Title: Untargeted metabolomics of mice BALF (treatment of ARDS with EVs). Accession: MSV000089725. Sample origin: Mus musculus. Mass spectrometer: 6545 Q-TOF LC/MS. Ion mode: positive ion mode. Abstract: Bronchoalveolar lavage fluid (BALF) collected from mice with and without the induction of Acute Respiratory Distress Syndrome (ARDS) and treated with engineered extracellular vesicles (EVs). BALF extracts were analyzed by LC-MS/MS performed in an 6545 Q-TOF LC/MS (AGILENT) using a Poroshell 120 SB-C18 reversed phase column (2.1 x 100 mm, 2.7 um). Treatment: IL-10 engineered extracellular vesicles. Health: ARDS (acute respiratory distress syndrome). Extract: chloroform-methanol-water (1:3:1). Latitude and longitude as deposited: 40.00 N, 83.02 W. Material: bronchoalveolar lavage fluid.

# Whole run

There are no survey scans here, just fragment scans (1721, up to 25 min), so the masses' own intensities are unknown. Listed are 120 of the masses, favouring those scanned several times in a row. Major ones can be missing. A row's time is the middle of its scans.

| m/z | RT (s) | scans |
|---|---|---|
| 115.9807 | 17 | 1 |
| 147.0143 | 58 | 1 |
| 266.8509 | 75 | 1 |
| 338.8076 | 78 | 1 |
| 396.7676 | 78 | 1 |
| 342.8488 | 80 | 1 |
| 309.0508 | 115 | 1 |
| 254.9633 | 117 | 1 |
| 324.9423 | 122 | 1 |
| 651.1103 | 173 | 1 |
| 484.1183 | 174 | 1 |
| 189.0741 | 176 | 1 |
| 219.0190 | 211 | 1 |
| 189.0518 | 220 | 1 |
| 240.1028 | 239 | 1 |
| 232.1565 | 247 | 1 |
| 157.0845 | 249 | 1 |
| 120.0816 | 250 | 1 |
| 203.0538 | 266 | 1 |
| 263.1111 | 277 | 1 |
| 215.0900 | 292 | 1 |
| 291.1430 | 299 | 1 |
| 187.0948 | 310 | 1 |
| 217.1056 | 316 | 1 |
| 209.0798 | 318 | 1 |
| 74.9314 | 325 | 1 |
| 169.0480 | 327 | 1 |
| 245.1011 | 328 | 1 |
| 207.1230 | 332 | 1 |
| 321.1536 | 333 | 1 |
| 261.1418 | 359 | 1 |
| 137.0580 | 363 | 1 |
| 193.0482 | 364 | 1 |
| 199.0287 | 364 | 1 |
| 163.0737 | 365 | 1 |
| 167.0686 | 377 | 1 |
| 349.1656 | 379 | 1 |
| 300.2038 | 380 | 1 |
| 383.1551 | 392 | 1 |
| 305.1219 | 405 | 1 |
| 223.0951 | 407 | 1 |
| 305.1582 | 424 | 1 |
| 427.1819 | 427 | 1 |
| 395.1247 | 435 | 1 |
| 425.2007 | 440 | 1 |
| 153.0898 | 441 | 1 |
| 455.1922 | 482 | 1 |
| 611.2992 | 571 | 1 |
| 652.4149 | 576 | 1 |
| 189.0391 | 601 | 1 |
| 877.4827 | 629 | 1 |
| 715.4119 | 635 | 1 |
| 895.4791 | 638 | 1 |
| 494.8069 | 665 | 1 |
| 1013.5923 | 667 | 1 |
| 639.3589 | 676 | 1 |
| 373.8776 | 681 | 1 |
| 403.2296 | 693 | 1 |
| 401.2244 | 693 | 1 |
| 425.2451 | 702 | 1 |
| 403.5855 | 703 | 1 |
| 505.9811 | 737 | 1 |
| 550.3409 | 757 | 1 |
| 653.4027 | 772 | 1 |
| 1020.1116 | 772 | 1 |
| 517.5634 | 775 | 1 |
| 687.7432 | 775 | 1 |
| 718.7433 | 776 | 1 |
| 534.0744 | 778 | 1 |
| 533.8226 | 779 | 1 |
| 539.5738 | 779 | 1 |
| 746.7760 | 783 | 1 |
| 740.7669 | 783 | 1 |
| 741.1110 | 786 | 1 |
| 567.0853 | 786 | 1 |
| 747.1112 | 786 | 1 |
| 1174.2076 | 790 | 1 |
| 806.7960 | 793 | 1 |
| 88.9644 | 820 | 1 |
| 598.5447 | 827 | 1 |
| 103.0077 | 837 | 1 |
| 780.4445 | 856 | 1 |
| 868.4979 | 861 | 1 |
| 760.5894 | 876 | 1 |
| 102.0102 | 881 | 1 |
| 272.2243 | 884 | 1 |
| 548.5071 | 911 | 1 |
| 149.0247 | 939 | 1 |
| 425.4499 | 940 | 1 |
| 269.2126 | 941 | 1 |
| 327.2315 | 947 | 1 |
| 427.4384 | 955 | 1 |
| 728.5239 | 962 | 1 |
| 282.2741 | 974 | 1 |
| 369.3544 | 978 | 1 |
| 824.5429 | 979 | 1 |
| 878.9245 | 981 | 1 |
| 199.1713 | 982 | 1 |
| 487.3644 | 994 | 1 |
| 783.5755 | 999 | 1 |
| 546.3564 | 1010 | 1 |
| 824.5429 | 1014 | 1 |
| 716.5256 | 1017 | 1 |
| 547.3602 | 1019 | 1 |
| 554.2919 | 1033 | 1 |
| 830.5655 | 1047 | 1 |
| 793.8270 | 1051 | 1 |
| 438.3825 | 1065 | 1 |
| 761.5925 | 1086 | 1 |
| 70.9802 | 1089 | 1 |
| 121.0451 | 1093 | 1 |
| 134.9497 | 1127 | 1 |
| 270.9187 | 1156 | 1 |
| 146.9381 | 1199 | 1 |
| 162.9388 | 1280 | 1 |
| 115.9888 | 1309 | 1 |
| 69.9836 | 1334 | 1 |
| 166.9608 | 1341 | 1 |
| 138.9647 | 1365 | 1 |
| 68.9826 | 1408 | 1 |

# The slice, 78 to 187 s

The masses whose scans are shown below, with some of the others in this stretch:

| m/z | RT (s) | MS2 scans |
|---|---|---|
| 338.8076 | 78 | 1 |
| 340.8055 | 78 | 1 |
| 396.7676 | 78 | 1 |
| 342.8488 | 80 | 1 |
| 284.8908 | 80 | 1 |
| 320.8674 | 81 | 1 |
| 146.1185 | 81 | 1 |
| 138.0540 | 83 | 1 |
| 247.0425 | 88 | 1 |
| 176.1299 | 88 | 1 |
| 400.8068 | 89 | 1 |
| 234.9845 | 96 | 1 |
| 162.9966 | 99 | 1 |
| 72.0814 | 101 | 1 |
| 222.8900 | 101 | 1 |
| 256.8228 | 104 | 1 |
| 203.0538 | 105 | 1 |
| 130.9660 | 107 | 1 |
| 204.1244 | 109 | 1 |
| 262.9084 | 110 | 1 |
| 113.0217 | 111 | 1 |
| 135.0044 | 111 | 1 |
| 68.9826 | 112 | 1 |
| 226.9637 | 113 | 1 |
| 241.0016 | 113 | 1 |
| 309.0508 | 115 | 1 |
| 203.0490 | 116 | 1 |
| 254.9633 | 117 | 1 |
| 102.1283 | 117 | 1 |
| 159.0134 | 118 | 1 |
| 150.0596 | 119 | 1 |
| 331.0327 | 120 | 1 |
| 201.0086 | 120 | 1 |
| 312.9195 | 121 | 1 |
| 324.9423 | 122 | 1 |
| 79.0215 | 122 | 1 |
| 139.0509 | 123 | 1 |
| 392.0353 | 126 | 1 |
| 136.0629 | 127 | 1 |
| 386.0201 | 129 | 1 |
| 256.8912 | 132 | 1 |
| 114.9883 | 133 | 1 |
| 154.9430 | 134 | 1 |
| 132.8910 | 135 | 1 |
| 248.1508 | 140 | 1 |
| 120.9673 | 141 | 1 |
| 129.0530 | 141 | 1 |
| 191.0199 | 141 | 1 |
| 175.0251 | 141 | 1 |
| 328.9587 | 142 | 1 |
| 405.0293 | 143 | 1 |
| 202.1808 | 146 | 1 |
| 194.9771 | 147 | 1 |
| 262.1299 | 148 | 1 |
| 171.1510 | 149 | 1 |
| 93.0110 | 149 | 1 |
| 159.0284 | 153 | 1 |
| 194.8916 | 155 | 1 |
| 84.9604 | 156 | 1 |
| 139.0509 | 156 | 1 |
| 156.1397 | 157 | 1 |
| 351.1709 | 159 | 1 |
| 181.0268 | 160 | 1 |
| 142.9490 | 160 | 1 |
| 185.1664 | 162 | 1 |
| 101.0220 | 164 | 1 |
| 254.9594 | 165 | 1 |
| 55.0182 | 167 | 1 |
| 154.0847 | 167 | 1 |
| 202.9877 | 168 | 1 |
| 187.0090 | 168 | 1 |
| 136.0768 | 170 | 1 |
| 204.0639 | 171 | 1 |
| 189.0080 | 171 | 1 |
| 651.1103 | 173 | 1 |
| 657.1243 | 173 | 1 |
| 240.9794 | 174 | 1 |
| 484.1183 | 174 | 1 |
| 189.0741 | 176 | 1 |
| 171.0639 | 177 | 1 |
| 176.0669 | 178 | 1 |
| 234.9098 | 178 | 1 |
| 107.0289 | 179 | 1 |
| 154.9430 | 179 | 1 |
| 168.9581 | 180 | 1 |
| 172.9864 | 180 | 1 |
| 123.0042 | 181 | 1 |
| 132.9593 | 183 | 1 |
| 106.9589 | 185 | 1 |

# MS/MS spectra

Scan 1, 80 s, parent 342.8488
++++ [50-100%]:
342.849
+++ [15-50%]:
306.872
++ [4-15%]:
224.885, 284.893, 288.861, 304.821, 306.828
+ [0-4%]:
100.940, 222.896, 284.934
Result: Reads as inorganic or metal-containing ion.

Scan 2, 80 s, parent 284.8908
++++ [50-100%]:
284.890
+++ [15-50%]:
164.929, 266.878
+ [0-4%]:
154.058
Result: Reads as inorganic or metal-containing ion. This scan alone may not settle the call.

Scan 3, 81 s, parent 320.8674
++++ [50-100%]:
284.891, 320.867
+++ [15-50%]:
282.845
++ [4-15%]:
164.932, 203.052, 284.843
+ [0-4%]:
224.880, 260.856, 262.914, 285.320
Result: Reads as inorganic or metal-containing ion.

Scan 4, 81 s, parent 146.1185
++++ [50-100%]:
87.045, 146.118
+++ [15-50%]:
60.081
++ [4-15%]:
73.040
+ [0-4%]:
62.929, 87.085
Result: Composition C7H16NO2+; not identified further.
Peak assignments: 60.081 = C3H10N+ (C4H6O2 lost); 87.045 = C4H7O2+ (C3H9N lost); 146.118 = C7H16NO2+ (precursor)

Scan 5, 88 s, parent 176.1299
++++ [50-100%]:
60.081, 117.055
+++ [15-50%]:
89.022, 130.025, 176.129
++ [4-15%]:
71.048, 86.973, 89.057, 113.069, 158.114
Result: Ion formula probably C8H18NO3+. The call may need more than this one scan.
Peak assignments: 60.081 = C3H10N+ (C5H8O3 lost); 117.055 = C5H9O3+ (C3H9N lost); 176.129 = C8H18NO3+ (precursor)

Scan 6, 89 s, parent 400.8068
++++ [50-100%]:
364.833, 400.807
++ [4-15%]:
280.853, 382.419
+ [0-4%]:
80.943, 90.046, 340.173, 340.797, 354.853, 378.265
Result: Reads as inorganic or metal-containing ion.

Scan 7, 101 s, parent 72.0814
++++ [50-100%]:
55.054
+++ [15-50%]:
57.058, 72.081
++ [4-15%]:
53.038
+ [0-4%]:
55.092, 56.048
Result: Composition C4H10N+; not identified further.
Peak assignments: 55.054 = C4H7+ (NH3 lost); 72.081 = C4H10N+ (precursor)

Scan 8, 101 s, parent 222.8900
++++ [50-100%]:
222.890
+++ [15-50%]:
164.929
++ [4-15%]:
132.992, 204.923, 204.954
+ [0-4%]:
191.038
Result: Reads as inorganic or metal-containing ion.

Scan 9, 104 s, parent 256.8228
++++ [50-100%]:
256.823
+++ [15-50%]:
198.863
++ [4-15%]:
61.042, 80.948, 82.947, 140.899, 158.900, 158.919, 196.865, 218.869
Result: Reads as inorganic or metal-containing ion.

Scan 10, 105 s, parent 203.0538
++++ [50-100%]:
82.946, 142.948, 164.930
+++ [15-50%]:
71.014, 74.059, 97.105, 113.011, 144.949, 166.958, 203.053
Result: Reads as inorganic or metal-containing ion. This scan alone may not settle the call.

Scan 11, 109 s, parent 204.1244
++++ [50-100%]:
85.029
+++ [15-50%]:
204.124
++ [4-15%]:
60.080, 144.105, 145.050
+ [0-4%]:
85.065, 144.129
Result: Composition C9H18NO4+; not identified further.
Peak assignments: 60.080 = C3H10N+ (C6H8O4 lost); 85.029 = C4H5O2+ (C5H13NO2 lost); 145.050 = C6H9O4+ (C3H9N lost); 204.124 = C9H18NO4+ (precursor)

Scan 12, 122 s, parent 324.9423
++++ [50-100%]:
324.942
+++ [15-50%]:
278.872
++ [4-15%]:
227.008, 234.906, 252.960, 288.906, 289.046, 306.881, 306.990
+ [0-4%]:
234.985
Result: Reads as inorganic or metal-containing ion.

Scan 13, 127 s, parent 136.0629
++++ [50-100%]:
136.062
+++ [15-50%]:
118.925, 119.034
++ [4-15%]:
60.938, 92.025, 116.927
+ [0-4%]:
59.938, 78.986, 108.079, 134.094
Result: Composition C5H6N5+; not identified further.

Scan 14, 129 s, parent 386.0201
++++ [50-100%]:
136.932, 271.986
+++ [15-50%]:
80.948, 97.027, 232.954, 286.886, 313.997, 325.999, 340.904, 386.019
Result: Reads as inorganic or metal-containing ion.

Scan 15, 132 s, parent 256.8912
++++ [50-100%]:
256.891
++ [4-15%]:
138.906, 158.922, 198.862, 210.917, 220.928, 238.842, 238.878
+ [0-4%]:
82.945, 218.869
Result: Reads as inorganic or metal-containing ion.

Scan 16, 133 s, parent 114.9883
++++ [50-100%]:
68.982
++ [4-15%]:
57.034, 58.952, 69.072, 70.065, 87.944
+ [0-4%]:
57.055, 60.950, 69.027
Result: Reads as inorganic or metal-containing ion.

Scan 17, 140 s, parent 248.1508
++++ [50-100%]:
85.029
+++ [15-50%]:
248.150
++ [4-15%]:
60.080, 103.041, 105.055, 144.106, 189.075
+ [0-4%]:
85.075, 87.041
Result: [M+H]+ of CAR 4:0;O, C11H21NO5; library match, given at the level the spectrum supports. Only the carbons, unsaturation and extra oxygens of the chain are known.
Peak assignments: 60.080 = C3H10N+ (C8H12O5 lost); 85.029 = C4H5O2+ (C7H17NO3 lost); 103.041 = C7H5N+•; 248.150 = C11H22NO5+ (precursor)

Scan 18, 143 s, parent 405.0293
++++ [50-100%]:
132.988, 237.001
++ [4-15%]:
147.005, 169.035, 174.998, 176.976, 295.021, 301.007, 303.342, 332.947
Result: Formula candidates: C12H14N4O8PS+, score 0.10. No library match.

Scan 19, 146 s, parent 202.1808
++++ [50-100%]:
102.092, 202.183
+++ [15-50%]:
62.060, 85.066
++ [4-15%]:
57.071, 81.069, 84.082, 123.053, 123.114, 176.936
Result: Level 2: 4-Hydroxy-1-(2-hydroxyethyl)-2,2,6,6-tetramethylpiperidine | C11H23NO2 | [M+H]+ | CC1(C)CC(O)CC(C)(C)N1CCO Stereochemistry is not determined.
Peak assignments: 62.060 = C2H8NO+ (C9H16O lost); 84.082 = C5H10N+ tetrahydropyridinium (piperidine type); 102.092 = C5H12NO+ (C6H12O lost); 202.183 = C11H24NO2+ (precursor)

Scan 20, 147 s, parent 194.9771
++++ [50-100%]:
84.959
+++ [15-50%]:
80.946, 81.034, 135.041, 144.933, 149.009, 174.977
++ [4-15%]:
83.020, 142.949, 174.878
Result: No confident formula. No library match.

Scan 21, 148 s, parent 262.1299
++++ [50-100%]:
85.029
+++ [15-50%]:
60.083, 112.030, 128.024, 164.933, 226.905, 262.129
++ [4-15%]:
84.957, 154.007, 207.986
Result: Level 3: CAR 4:1;O2 | C11H19NO6 | [M+H]+. The places of the oxygens and of any double bond are not determined.
Peak assignments: 85.029 = C4H5O2+ (C7H15NO4 lost); 262.129 = C11H20NO6+ (precursor)

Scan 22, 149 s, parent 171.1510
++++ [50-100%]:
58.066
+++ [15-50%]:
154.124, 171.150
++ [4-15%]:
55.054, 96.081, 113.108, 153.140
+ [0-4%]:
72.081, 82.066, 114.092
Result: Likely formula C9H18N2O ([M+H]+, ion C9H19N2O+).
Chance of each structure for C9H18N2O [M+H]+: CC1(C)CC(=NO)CC(C)(C)N1: 0.38; none of these: 0.62
Peak assignments: 55.054 = C4H7+ (C5H12N2O lost); 58.066 = C3H8N+ (C6H11NO lost); 96.081 = C6H10N+ (C3H9NO lost); 113.108 = C6H13N2+ (C3H6O lost); 153.140 = C9H17N2+ (H2O lost); 154.124 = C9H16NO+ (NH3 lost); 171.150 = C9H19N2O+ (precursor)

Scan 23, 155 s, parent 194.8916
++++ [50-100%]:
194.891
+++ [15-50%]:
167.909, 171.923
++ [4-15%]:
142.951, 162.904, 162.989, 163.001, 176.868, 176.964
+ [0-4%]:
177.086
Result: Reads as inorganic or metal-containing ion.

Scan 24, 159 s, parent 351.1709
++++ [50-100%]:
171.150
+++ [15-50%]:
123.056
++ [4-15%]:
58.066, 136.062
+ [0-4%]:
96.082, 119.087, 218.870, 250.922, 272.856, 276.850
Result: No confident formula. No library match.

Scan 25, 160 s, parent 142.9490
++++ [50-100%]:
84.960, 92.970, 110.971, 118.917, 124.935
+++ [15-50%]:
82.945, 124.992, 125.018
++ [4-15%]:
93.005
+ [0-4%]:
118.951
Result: Reads as inorganic or metal-containing ion.

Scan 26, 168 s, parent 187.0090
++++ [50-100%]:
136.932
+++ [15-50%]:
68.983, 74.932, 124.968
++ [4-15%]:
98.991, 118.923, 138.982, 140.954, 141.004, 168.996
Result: Reads as inorganic or metal-containing ion.

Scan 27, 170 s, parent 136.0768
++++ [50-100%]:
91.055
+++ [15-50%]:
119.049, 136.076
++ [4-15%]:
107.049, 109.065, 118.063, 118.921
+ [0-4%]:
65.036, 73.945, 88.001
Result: Composition C8H10NO+; not identified further. This scan alone may not settle the call.
Peak assignments: 91.055 = C7H7+ (CH3NO lost); 107.049 = C7H7O+ (CH3N lost); 109.065 = C7H9O+ (HCN lost); 119.049 = C8H7O+ (NH3 lost); 136.076 = C8H10NO+ (precursor)

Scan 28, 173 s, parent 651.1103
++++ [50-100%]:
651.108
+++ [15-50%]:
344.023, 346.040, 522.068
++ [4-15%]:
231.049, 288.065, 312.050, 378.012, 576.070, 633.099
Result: The ion is best explained as C22H27ClF3N2O15+.
Peak assignments: 231.049 = C7H10F3O5+; 576.070 = C20H23ClF2O15+•; 633.099 = C22H25ClF3N2O14+ (H2O lost); 651.108 = C22H27ClF3N2O15+ (precursor)

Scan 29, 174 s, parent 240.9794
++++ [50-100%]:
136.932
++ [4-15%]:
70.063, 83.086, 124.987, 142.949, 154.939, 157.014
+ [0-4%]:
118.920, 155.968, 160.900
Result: Reads as inorganic or metal-containing ion.

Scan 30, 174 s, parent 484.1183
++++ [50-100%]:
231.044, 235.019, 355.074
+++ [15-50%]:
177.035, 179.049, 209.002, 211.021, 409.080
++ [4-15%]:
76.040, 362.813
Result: Neutral losses: C5H7NO3 to 355.074. Formula candidates: C21H23N3NaO7S+, score 0.09. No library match.

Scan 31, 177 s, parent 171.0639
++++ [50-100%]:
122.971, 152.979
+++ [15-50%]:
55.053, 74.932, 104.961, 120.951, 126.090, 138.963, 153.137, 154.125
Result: No confident formula. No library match.

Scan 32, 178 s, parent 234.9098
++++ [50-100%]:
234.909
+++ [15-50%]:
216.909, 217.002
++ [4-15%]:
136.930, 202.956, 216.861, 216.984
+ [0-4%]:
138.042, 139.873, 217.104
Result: Reads as inorganic or metal-containing ion.

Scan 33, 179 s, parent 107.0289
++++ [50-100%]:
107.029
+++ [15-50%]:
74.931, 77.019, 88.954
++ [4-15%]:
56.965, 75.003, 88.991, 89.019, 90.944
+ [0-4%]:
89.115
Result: Neutral losses: H2O to 89.019, CH2O to 77.019, CH4O to 75.003. No confident formula. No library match.

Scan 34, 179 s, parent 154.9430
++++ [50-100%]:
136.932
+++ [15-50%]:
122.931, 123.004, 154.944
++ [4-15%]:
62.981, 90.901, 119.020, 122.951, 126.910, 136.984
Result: Reads as inorganic or metal-containing ion.

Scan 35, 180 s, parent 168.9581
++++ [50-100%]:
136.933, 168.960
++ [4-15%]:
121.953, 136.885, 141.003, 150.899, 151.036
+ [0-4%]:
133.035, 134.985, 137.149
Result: Reads as inorganic or metal-containing ion. This scan alone may not settle the call.

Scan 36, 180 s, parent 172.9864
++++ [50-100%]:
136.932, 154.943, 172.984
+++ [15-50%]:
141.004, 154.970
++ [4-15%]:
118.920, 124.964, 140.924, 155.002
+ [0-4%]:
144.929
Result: Reads as inorganic or metal-containing ion.

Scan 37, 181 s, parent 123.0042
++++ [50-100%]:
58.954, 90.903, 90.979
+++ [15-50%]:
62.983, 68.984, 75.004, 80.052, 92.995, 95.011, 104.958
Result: Reads as inorganic or metal-containing ion. This scan alone may not settle the call.

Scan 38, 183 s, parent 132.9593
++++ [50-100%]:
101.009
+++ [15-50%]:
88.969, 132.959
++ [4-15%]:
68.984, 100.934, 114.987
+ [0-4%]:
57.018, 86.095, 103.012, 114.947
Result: Reads as inorganic or metal-containing ion. This scan alone may not settle the call.

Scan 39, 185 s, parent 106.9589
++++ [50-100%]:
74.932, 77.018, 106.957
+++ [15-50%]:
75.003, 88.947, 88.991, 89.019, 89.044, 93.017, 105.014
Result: Neutral losses: H2O to 88.947, CH4O to 74.932. No confident formula. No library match.

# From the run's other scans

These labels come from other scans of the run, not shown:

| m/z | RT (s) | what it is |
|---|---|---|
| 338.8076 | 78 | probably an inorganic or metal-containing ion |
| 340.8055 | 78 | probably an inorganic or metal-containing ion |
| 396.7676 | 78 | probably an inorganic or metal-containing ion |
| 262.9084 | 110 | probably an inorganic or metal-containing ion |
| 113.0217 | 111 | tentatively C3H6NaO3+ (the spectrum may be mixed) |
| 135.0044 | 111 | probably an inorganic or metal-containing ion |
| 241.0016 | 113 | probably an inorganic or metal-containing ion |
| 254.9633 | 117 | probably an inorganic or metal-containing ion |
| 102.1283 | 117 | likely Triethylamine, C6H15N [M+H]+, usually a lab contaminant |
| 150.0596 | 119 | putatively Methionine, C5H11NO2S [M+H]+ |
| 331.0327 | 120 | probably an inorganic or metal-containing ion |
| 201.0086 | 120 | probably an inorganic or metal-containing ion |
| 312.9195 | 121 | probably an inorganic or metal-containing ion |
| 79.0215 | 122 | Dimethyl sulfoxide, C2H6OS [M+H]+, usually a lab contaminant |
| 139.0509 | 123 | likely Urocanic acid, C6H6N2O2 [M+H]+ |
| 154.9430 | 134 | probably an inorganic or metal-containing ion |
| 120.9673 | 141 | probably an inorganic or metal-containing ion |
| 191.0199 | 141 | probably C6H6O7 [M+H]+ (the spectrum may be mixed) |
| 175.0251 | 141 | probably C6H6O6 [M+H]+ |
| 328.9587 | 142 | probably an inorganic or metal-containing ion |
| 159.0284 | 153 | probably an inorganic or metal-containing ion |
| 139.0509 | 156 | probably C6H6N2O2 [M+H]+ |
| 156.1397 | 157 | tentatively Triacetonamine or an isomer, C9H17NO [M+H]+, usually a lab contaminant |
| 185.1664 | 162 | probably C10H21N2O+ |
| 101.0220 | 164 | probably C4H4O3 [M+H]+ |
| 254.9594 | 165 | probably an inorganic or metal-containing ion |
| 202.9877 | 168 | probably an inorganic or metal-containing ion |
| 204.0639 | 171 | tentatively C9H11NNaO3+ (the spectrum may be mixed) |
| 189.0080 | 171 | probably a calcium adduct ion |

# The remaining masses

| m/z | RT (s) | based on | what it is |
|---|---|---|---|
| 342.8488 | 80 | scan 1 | probably an inorganic or metal-containing ion |
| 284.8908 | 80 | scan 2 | probably an inorganic or metal-containing ion |
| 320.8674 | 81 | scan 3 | probably an inorganic or metal-containing ion |
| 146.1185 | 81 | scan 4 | C7H16NO2+ |
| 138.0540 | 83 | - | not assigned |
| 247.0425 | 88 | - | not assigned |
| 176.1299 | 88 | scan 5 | tentatively C8H18NO3+ |
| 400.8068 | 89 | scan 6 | probably an inorganic or metal-containing ion |
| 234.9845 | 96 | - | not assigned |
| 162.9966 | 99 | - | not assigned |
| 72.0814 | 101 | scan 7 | C4H10N+ |
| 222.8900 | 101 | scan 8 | probably an inorganic or metal-containing ion |
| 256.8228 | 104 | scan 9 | probably an inorganic or metal-containing ion |
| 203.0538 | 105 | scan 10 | probably an inorganic or metal-containing ion |
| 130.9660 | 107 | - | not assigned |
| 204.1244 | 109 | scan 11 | C9H18NO4+ |
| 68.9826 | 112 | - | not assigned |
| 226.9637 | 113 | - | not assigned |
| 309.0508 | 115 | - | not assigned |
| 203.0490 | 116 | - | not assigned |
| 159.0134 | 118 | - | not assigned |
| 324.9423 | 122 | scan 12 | probably an inorganic or metal-containing ion |
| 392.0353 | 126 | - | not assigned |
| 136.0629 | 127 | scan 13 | probably C5H6N5+ |
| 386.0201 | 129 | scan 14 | probably an inorganic or metal-containing ion |
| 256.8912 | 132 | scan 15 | probably an inorganic or metal-containing ion |
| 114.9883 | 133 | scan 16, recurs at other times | probably an inorganic or metal-containing ion (perhaps background, or a peak's tail) |
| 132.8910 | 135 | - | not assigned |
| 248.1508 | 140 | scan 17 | putatively CAR 4:0;O, C11H21NO5 [M+H]+ |
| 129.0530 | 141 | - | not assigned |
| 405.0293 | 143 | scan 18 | not assigned |
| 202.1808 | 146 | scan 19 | putatively 4-Hydroxy-1-(2-hydroxyethyl)-2,2,6,6-tetramethylpiperidine, C11H23NO2 [M+H]+, usually a lab contaminant |
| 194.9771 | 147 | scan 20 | not assigned |
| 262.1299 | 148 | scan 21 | CAR 4:1;O2, C11H19NO6 [M+H]+ |
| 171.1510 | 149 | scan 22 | probably C9H18N2O [M+H]+ |
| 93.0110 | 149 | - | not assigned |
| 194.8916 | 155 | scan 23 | probably an inorganic or metal-containing ion |
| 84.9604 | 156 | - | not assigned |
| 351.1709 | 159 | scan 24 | not assigned |
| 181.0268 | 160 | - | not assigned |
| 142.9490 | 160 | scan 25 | probably an inorganic or metal-containing ion |
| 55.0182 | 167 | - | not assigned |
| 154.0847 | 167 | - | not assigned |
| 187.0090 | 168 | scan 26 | probably an inorganic or metal-containing ion |
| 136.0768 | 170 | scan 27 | probably C8H10NO+ |
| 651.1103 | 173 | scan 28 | C22H27ClF3N2O15+ |
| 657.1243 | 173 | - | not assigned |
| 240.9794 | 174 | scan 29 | probably an inorganic or metal-containing ion |
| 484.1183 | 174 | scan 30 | not assigned |
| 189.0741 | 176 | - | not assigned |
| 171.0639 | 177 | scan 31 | not assigned |
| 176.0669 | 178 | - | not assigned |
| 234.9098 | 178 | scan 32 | probably an inorganic or metal-containing ion |
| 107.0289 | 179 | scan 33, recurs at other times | not assigned (perhaps background, or a peak's tail) |
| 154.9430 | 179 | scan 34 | probably an inorganic or metal-containing ion |
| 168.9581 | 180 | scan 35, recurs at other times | probably an inorganic or metal-containing ion (perhaps background, or a peak's tail) |
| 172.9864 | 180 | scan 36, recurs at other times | probably an inorganic or metal-containing ion (perhaps background, or a peak's tail) |
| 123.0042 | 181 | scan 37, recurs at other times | probably an inorganic or metal-containing ion (perhaps background, or a peak's tail) |
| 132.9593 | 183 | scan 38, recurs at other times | probably an inorganic or metal-containing ion (perhaps background, or a peak's tail) |
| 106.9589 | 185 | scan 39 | not assigned |